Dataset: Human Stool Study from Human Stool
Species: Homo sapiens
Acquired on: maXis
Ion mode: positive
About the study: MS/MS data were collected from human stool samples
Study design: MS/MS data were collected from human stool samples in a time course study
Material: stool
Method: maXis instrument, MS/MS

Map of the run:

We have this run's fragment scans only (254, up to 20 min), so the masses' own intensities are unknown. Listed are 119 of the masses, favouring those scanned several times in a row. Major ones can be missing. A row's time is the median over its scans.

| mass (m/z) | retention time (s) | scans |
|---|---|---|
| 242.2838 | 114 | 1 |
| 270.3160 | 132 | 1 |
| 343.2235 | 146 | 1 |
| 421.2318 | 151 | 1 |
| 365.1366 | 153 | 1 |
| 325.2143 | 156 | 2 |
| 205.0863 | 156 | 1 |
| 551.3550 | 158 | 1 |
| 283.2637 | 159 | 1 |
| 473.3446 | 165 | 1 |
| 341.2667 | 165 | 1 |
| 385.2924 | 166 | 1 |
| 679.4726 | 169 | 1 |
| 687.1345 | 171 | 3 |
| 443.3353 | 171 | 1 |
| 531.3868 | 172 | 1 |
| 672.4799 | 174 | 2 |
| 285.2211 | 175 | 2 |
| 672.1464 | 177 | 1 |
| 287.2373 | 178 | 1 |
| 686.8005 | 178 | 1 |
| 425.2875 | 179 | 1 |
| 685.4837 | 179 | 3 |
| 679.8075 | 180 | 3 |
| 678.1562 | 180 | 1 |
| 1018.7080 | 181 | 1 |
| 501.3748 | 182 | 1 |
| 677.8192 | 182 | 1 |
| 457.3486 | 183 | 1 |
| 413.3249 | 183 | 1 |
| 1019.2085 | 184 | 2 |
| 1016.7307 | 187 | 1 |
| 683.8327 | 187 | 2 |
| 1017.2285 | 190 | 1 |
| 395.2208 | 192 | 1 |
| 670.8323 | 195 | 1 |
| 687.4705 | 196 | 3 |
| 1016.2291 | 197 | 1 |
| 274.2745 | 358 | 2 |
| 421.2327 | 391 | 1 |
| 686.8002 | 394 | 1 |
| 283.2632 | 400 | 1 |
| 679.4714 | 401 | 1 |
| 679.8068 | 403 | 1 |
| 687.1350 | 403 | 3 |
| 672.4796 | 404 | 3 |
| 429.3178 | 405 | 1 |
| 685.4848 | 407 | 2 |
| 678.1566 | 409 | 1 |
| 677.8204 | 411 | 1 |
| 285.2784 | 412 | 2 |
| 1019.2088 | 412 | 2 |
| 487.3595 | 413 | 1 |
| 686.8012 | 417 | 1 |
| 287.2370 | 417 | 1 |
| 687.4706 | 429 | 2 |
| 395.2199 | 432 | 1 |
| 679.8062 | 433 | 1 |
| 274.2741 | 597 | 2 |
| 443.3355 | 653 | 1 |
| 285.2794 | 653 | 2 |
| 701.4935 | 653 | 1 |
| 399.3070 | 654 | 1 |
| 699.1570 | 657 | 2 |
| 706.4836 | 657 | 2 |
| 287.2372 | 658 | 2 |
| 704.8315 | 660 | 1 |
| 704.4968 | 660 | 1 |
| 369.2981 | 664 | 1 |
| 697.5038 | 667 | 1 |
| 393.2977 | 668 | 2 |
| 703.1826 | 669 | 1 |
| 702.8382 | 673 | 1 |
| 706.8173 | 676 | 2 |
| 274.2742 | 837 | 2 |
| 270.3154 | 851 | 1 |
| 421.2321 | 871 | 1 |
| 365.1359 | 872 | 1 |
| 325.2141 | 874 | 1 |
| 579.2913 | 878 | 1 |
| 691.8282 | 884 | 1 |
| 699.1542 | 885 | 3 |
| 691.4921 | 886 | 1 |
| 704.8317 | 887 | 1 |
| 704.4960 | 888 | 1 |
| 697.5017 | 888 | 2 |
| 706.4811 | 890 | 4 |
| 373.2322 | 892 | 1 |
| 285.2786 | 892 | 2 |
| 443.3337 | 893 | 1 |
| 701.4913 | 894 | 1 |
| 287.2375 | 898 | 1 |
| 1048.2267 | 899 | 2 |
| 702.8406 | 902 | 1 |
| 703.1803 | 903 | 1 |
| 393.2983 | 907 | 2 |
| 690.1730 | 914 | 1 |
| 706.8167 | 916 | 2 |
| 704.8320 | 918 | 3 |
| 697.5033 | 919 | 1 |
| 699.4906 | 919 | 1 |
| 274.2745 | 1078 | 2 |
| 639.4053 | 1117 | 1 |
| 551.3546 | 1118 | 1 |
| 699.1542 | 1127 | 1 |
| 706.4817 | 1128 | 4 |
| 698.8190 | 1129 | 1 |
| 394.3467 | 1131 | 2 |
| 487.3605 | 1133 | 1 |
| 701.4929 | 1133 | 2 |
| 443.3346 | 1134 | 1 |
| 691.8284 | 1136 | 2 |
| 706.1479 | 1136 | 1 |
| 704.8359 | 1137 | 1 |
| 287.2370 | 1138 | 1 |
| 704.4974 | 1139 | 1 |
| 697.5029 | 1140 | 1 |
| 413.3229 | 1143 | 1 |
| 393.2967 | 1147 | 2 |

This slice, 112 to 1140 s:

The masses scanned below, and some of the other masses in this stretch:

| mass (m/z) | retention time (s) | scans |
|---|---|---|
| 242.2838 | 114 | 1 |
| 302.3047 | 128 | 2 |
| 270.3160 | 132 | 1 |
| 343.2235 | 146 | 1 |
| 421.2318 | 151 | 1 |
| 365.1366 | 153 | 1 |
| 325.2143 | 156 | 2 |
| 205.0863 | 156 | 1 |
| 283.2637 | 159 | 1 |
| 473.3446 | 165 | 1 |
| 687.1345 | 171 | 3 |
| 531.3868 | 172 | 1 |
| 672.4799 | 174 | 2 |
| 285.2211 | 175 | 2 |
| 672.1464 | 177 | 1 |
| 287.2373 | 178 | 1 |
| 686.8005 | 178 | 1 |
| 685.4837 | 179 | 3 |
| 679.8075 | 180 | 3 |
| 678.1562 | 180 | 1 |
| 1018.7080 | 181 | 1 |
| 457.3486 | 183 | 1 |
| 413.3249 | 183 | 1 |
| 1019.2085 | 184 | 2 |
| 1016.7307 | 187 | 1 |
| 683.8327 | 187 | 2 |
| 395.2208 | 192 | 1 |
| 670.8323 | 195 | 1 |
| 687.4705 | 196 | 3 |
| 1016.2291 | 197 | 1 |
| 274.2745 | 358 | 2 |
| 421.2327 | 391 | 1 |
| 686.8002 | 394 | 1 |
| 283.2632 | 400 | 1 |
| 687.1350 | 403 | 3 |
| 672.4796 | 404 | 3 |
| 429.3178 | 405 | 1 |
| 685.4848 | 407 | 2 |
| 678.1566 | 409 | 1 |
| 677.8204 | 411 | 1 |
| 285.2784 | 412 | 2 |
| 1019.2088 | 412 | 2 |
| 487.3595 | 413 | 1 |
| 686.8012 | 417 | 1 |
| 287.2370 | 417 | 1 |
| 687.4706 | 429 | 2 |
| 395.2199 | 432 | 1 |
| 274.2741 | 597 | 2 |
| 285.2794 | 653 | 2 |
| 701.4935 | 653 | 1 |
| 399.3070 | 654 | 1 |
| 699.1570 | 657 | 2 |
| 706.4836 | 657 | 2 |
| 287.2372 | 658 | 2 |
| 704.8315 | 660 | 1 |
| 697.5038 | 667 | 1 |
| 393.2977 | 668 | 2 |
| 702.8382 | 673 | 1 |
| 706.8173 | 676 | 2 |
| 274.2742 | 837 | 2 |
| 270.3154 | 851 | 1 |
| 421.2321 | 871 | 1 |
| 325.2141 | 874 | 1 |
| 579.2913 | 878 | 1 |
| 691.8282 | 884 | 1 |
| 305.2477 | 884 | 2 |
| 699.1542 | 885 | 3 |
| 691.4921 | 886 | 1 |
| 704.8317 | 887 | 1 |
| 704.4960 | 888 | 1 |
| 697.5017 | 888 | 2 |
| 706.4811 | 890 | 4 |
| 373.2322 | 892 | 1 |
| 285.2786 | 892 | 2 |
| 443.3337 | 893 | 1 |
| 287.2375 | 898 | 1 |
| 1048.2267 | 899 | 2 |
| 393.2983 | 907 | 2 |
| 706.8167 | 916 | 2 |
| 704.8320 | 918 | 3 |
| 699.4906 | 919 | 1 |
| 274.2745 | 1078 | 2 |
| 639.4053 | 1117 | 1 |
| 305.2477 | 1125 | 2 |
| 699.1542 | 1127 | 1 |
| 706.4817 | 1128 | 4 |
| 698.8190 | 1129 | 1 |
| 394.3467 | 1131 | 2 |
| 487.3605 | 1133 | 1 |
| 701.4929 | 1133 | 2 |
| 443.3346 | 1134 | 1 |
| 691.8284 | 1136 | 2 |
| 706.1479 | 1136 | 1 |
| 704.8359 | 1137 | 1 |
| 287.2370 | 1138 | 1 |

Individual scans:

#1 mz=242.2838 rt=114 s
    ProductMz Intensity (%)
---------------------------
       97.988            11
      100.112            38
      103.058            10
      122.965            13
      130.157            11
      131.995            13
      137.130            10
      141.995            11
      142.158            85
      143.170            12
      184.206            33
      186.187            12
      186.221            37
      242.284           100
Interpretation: Ion formula C16H36N+; adduct and structure open. Confidence 0.99. Likely class: Organonitrogen compounds.
Fragment ions:
242.284: C16H36N+ (precursor)
186.221: C12H28N+ (loss of C4H8)
184.206: C12H26N+ (loss of C4H10)
142.158: C9H20N+ (loss of C7H16)
100.112: C6H14N+ (loss of C10H22)

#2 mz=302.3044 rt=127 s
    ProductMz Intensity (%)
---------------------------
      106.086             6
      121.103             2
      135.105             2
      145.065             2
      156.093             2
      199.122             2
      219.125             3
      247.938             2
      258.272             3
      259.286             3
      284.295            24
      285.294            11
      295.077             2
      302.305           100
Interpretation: Tentative composition C18H40NO2+. Confidence 0.85.
Fragment ions:
302.305: C18H40NO2+ (precursor)
284.295: C18H38NO+ (loss of H2O)
121.103: C9H13+
106.086: C4H12NO2+ (loss of C14H28)

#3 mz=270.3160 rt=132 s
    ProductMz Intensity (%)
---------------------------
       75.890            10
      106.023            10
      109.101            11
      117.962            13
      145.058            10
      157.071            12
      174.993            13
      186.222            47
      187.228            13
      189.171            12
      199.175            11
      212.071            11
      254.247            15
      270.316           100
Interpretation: Tentative composition C18H40N+.

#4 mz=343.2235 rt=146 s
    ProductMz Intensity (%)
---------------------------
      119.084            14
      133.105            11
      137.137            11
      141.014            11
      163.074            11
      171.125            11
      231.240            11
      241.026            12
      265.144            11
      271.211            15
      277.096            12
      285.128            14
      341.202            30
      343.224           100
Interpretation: Tentative composition C20H32NaO3+. Some main peaks are unassigned, so the spectrum may be mixed.

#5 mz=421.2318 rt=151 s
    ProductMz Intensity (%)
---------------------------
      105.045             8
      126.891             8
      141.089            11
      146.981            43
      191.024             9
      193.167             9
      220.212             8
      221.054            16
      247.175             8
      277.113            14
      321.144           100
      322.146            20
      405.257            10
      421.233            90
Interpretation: Tentatively Tri(butoxyethyl)phosphate, CCCCOCCOP(=O)(OCCOCCCC)OCCOCCCC (C18H39O7P, [M+Na]+). Confidence 0.62. Likely class: Organic phosphoric acids and derivatives.
Fragment ions:
421.233: C18H39NaO7P+ (precursor)
321.144: C12H27NaO6P+ (loss of C6H12O)
221.054: C6H15NaO5P+
146.981: C2H5NaO4P+
Chance of each structure for C18H39O7P [M+Na]+:
0.66 Tri(butoxyethyl)phosphate, CCCCOCCOP(=O)(OCCOCCCC)OCCOCCCC
0.34 something else

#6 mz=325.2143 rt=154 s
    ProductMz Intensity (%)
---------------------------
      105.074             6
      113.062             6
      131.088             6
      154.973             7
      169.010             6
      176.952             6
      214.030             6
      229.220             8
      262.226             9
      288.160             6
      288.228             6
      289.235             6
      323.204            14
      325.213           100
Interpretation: Ion formula C20H30NaO2+; adduct and structure open. Another ion of the same compound would help confirm this.

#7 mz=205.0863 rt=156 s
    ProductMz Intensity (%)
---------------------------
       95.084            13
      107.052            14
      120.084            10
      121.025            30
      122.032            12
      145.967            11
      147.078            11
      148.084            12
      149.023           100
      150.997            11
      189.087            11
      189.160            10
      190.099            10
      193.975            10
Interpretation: Tentative composition C12H13O3+.

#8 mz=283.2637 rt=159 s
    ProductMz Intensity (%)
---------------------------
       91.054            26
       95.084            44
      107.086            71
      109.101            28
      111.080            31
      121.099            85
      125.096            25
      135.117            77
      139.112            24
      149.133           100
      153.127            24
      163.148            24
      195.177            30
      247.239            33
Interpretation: Ion formula C18H35O2+; adduct and structure open. A better scan would help confirm this. Confidence 0.98.
Fragment ions:
195.177: C13H23O+ (loss of C5H12O)
153.127: C10H17O+ (loss of C8H18O)
149.133: C11H17+
139.112: C9H15O+ (loss of C9H20O)
135.117: C10H15+
125.096: C8H13O+ (loss of C10H22O)
121.099: C9H13+
111.080: C7H11O+ (loss of C11H24O)
109.101: C8H13+ (loss of C10H22O2)
107.086: C8H11+
95.084: C7H11+ (loss of C11H24O2)
91.054: C7H7+

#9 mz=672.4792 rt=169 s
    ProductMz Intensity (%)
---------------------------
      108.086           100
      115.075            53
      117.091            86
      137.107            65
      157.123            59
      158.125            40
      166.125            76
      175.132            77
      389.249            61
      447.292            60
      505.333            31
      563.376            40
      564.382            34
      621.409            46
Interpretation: No annotation.

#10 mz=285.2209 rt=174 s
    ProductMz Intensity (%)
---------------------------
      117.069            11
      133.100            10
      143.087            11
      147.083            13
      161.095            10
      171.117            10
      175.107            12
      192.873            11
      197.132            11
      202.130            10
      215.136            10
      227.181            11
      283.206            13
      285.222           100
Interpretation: Tentative composition C20H29O+.

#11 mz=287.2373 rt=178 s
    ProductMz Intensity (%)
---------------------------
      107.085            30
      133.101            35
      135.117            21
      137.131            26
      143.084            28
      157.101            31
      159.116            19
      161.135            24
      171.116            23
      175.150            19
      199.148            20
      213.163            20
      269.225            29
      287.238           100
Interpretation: Ion formula C20H31O+; adduct and structure open. Confidence 0.99.
Fragment ions:
287.238: C20H31O+ (precursor)
269.225: C20H29+ (loss of H2O)
213.163: C16H21+ (loss of C4H10O)
199.148: C15H19+ (loss of C5H12O)
175.150: C13H19+ (loss of C7H12O)
171.116: C13H15+ (loss of C7H16O)
159.116: C12H15+ (loss of C8H16O)
157.101: C12H13+ (loss of C8H18O)
135.117: C10H15+ (loss of C10H16O)
133.101: C10H13+ (loss of C10H18O)
107.085: C8H11+ (loss of C12H20O)
Chance of each structure:
0.32 Agatholal, C=C1CCC2C(C)(C=O)CCCC2(C)C1CCC(C)=CCO as [M+H-H2O]+
0.05 miltiradien-20-al, CC(C)C1=CCC2=C(CCC3C(C)(C)CCCC23C=O)C1 as [M+H]+
0.03 levopimaradienal, CC(C)C1=CCC2C(=C1)CCC1C(C)(C=O)CCCC21C as [M+H]+
0.60 something else

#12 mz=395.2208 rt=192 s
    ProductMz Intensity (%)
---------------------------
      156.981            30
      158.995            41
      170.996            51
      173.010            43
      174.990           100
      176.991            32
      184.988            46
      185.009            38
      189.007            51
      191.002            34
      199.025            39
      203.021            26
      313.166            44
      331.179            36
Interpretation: Likely metal adduct ion. A better scan would help confirm this. Confidence 0.61.

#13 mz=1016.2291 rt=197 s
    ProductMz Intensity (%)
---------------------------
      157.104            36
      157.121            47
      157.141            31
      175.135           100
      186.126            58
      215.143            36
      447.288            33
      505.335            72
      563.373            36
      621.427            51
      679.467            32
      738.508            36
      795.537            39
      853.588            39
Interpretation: Unassigned.

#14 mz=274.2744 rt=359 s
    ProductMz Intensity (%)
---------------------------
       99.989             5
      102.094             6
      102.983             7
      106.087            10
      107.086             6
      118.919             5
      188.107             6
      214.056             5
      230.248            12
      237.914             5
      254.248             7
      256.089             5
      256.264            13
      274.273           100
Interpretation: Tentative composition C16H36NO2+.

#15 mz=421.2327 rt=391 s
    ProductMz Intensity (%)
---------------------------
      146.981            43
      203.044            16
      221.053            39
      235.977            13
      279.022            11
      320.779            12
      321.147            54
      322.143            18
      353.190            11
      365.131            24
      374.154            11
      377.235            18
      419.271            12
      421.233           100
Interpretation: Tentatively Tri(butoxyethyl)phosphate, CCCCOCCOP(=O)(OCCOCCCC)OCCOCCCC (C18H39O7P, [M+Na]+).

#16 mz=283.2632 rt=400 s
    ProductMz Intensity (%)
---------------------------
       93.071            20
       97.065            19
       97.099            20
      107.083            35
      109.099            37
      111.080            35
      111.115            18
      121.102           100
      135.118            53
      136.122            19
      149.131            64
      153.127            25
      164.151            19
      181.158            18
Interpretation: Ion formula C18H35O2+; adduct and structure open. A better scan would help confirm this. Confidence 0.91.
Fragment ions:
181.158: C12H21O+ (loss of C6H14O)
153.127: C10H17O+ (loss of C8H18O)
149.131: C11H17+
135.118: C10H15+
121.102: C9H13+
111.115: C8H15+ (loss of C10H20O2)
111.080: C7H11O+ (loss of C11H24O)
97.065: C6H9O+ (loss of C12H26O)
93.071: C7H9+

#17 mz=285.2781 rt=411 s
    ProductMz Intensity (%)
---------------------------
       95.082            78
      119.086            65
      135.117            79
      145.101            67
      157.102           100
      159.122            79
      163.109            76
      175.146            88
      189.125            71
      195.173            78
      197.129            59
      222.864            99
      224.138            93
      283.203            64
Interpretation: Tentative composition C18H37O2+. A better scan would help confirm this. Some main peaks are unassigned, so the spectrum may be mixed.

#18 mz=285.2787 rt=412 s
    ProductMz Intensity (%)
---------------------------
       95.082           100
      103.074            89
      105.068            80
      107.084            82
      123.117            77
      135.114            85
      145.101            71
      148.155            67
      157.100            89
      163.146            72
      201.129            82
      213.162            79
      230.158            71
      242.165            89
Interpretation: Tentative composition C18H37O2+. A better scan would help confirm this.

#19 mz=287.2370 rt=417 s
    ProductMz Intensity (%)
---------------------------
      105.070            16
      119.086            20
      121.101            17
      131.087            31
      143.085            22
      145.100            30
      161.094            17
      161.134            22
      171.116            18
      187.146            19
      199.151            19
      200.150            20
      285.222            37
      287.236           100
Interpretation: Ion formula C20H31O+; adduct and structure open.

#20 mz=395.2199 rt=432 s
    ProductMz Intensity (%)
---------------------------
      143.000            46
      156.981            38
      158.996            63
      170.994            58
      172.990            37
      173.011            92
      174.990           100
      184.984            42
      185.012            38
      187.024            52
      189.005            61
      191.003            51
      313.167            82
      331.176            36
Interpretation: Likely metal adduct ion. A better scan would help confirm this. Confidence 0.59.

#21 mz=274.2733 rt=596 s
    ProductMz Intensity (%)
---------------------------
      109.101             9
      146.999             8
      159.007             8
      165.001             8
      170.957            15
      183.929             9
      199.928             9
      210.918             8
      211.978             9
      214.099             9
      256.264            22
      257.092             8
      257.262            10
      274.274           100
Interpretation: Tentative composition C16H36NO2+.

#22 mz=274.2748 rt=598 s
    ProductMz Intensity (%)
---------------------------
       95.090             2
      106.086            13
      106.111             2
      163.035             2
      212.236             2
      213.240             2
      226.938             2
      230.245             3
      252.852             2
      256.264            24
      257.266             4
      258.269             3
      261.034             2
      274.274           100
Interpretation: Ion C16H36NO2+, likely [M+H]+ of C16H35NO2; structure open. Confidence 0.74.
Fragment ions:
274.274: C16H36NO2+ (precursor)
256.264: C16H34NO+ (loss of H2O)
212.236: C14H30N+ (loss of C2H6O2)
106.086: C4H12NO2+ (loss of C12H24)
Chance of each structure:
0.09 Palmitic acid, CCCCCCCCCCCCCCCC(=O)O as [M+NH4]+
0.03 Lauryldiethanolamine, CCCCCCCCCCCCN(CCO)CCO as [M+H]+
0.88 something else

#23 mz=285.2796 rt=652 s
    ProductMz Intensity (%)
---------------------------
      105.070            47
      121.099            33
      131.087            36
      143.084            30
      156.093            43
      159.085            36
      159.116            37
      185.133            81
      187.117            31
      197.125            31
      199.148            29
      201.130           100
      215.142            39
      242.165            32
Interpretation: Tentative composition C18H37O2+. A better scan would help confirm this.

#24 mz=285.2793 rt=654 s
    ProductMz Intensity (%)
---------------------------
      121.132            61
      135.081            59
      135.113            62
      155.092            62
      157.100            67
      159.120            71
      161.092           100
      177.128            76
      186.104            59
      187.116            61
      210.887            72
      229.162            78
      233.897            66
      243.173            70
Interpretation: Tentative composition C18H37O2+. A better scan would help confirm this.

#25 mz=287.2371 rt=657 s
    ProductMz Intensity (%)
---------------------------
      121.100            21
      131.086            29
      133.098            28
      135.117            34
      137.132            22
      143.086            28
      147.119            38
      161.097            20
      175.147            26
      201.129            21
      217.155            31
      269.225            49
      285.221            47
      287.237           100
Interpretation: Ion formula C20H31O+; adduct and structure open.

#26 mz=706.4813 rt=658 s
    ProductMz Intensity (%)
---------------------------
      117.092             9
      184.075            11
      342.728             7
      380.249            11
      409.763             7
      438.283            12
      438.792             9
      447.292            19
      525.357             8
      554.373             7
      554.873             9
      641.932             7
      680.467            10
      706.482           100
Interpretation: ether phosphatidylcholine; PC O-32:7; C40H68NO7P; [M+H]+.
Fragment ions:
706.482: C40H69NO7P+ (precursor)
680.467: C38H67NO7P+ (loss of C2H2)
447.292: C23H44O6P+
117.092: C6H13O2+

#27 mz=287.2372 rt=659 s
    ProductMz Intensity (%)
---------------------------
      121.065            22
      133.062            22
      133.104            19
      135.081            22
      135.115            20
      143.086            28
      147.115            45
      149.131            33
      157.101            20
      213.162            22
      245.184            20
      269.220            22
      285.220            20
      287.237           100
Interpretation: Tentative composition C20H31O+.

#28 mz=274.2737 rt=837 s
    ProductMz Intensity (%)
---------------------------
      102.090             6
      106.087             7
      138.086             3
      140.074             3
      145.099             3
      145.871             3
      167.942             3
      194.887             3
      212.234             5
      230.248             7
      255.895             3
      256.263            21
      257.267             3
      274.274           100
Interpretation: Tentative composition C16H36NO2+.

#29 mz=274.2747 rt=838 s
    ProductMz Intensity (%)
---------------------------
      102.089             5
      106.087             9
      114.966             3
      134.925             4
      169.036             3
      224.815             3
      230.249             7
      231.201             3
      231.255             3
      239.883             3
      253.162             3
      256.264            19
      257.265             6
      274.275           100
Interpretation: Tentative composition C16H36NO2+.

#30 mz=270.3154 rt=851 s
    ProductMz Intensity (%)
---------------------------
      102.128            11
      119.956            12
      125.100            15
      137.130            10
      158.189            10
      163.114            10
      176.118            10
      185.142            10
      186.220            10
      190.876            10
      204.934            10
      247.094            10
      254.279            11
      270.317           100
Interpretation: Tentative composition C18H40N+.

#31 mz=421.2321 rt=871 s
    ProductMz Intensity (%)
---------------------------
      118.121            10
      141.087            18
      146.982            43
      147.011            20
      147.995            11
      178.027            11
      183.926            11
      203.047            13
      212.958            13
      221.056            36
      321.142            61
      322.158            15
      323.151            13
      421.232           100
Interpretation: Tentatively Tri(butoxyethyl)phosphate, CCCCOCCOP(=O)(OCCOCCCC)OCCOCCCC (C18H39O7P, [M+Na]+).

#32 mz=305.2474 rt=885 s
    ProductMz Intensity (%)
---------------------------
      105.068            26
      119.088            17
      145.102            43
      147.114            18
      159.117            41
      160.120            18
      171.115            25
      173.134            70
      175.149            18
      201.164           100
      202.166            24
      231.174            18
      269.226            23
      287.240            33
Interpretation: Ion formula C20H33O2+; adduct and structure open. Confidence 1.00.
Fragment ions:
287.240: C20H31O+ (loss of H2O)
269.226: C20H29+ (loss of 2 H2O)
231.174: C16H23O+ (loss of C4H10O)
201.164: C15H21+ (loss of C5H12O2)
175.149: C13H19+ (loss of C7H14O2)
173.134: C13H17+ (loss of C7H16O2)
159.117: C12H15+ (loss of C8H18O2)
145.102: C11H13+ (loss of C9H20O2)

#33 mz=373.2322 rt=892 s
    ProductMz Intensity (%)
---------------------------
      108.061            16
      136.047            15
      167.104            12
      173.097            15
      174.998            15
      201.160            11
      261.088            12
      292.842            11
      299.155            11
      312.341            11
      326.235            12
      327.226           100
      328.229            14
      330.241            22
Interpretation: Mass differences fit CH2O2 to 327.226. Formula candidates: C18H33N2O6+ 0.52. Top candidate: [M+H]+ of C18H32N2O6. Under C18H33N2O6+: fragment formulas: 327.226 C17H31N2O4+, 201.160 C10H21N2O2+, 174.998 C4H3N2O6+, 173.097 C12H13O+, 167.104 C5H15N2O4+.

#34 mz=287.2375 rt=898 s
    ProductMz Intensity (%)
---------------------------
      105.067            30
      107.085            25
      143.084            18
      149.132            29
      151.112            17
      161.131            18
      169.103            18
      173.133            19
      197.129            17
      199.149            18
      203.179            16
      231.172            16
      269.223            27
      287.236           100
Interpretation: Ion formula C20H31O+; adduct and structure open. Confidence 0.97.
Fragment ions:
287.236: C20H31O+ (precursor)
269.223: C20H29+ (loss of H2O)
231.172: C16H23O+ (loss of C4H8)
203.179: C15H23+ (loss of C5H8O)
199.149: C15H19+ (loss of C5H12O)
173.133: C13H17+ (loss of C7H14O)
161.131: C12H17+ (loss of C8H14O)
151.112: C10H15O+ (loss of C10H16)
149.132: C11H17+ (loss of C9H14O)
143.084: C11H11+ (loss of C9H20O)
107.085: C8H11+ (loss of C12H20O)

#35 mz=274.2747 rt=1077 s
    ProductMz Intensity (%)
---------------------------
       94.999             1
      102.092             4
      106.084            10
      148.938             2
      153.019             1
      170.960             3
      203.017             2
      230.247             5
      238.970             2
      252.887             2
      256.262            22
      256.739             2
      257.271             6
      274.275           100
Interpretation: Tentative composition C16H36NO2+. Confidence 0.85.
Fragment ions:
274.275: C16H36NO2+ (precursor)
256.262: C16H34NO+ (loss of H2O)
230.247: C14H32NO+ (loss of C2H4O)
106.084: C4H12NO2+ (loss of C12H24)
102.092: C5H12NO+ (loss of C11H24O)
Chance of each structure:
0.24 Palmitic acid, CCCCCCCCCCCCCCCC(=O)O as [M+NH4]+
0.08 Lauryldiethanolamine, CCCCCCCCCCCCN(CCO)CCO as [M+H]+
0.68 something else

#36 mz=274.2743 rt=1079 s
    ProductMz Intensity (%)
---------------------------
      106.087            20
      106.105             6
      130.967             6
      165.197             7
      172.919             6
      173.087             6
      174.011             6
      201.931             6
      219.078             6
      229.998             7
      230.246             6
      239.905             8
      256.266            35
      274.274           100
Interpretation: Tentative composition C16H36NO2+.

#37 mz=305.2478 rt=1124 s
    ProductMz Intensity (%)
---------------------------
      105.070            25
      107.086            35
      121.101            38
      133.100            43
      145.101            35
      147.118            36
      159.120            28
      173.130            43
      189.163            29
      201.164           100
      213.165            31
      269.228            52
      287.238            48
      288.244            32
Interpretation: Ion formula C20H33O2+; adduct and structure open. Confidence 1.00.
Fragment ions:
287.238: C20H31O+ (loss of H2O)
269.228: C20H29+ (loss of 2 H2O)
201.164: C15H21+ (loss of C5H12O2)
189.163: C14H21+ (loss of C6H12O2)
147.118: C11H15+ (loss of C9H18O2)
145.101: C11H13+ (loss of C9H20O2)
133.100: C10H13+ (loss of C10H20O2)
121.101: C9H13+ (loss of C11H20O2)
107.086: C8H11+ (loss of C12H22O2)
105.070: C8H9+

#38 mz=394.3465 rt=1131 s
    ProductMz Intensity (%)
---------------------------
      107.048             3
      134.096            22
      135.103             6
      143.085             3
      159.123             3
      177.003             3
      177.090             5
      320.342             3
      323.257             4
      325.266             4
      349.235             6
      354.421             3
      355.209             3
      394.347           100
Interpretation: Tentative composition C28H44N+. A better scan would help confirm this.

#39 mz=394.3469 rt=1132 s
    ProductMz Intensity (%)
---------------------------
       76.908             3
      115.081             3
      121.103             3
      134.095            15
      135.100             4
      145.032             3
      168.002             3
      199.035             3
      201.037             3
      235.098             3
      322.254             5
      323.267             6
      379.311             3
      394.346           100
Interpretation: [M+H]+ of C28H43N; a weak lead is DODPA, CC(C)(C)CC(C)(C)c1ccc(Nc2ccc(C(C)(C)CC(C)(C)C)cc2)cc1 or something close to it.

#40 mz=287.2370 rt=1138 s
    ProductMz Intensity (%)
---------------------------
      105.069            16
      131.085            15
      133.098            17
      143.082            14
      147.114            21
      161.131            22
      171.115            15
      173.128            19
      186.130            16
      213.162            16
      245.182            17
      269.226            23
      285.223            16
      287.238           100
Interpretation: Ion formula C20H31O+; adduct and structure open.

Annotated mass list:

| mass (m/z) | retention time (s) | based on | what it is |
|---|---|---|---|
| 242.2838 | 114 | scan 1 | C16H36N+ |
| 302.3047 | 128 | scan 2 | tentatively C18H40NO2+ |
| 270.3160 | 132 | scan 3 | tentatively C18H40N+ |
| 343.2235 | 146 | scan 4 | tentatively C20H32NaO3+ (the spectrum may be mixed) |
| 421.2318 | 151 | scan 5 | tentatively Tri(butoxyethyl)phosphate, C18H39O7P [M+Na]+, usually a lab contaminant |
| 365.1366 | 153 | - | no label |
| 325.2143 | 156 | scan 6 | probably C20H30NaO2+ |
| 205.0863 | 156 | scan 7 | tentatively C12H13O3+ |
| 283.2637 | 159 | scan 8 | probably C18H35O2+ |
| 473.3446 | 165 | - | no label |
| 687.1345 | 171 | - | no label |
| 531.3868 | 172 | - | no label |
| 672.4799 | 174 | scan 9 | no label |
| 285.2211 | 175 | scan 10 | tentatively C20H29O+ |
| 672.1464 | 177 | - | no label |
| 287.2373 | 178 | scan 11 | C20H31O+ |
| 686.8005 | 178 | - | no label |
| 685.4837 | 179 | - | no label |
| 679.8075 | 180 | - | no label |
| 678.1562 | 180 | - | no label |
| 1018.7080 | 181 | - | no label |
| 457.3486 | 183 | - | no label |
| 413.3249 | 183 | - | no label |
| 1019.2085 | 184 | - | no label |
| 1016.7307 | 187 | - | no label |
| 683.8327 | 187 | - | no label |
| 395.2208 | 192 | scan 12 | probably a metal adduct ion |
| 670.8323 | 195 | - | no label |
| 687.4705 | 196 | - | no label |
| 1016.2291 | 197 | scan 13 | no label |
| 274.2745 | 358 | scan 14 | tentatively C16H36NO2+ |
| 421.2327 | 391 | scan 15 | tentatively Tri(butoxyethyl)phosphate, C18H39O7P [M+Na]+, usually a lab contaminant |
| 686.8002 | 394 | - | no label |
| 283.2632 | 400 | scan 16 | probably C18H35O2+ |
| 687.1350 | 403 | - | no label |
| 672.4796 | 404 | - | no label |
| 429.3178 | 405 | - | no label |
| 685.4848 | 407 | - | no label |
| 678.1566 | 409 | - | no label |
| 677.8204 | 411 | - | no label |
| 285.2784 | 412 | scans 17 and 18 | tentatively C18H37O2+ (the spectrum may be mixed) |
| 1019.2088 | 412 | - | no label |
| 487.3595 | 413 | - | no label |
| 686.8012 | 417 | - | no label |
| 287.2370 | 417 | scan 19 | probably C20H31O+ |
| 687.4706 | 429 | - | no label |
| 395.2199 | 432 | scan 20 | probably a metal adduct ion |
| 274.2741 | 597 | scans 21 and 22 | probably C16H35NO2 [M+H]+ |
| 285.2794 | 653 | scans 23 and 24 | tentatively C18H37O2+ |
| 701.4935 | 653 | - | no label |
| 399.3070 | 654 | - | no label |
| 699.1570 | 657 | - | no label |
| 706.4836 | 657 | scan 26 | PC O-32:7, C40H68NO7P [M+H]+ |
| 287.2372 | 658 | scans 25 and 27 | probably C20H31O+ |
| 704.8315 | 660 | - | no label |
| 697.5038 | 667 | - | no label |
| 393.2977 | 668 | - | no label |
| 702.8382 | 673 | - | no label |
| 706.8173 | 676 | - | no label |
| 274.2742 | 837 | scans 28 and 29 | tentatively C16H36NO2+ |
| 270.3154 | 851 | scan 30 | tentatively C18H40N+ |
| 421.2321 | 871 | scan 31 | tentatively Tri(butoxyethyl)phosphate, C18H39O7P [M+Na]+, usually a lab contaminant |
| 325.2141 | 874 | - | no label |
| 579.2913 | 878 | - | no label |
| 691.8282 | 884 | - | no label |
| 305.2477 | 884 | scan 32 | C20H33O2+ |
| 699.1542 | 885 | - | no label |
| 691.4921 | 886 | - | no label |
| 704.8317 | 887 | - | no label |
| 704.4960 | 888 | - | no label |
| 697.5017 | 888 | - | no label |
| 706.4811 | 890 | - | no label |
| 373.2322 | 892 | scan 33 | no label |
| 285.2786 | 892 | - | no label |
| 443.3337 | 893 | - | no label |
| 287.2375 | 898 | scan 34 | C20H31O+ |
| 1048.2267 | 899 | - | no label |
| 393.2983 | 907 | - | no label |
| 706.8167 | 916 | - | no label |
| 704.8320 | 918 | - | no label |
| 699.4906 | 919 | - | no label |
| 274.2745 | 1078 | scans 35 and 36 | tentatively C16H36NO2+ |
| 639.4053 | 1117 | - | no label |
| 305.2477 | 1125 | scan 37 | C20H33O2+ |
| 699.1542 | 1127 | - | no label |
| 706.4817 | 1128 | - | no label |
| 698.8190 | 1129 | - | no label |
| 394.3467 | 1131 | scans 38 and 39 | tentatively DODPA or an isomer, C28H43N [M+H]+, usually a lab contaminant |
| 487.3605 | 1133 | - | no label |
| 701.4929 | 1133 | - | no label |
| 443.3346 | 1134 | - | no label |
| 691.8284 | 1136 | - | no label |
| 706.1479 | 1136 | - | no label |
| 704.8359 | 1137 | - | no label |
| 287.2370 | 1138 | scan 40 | probably C20H31O+ |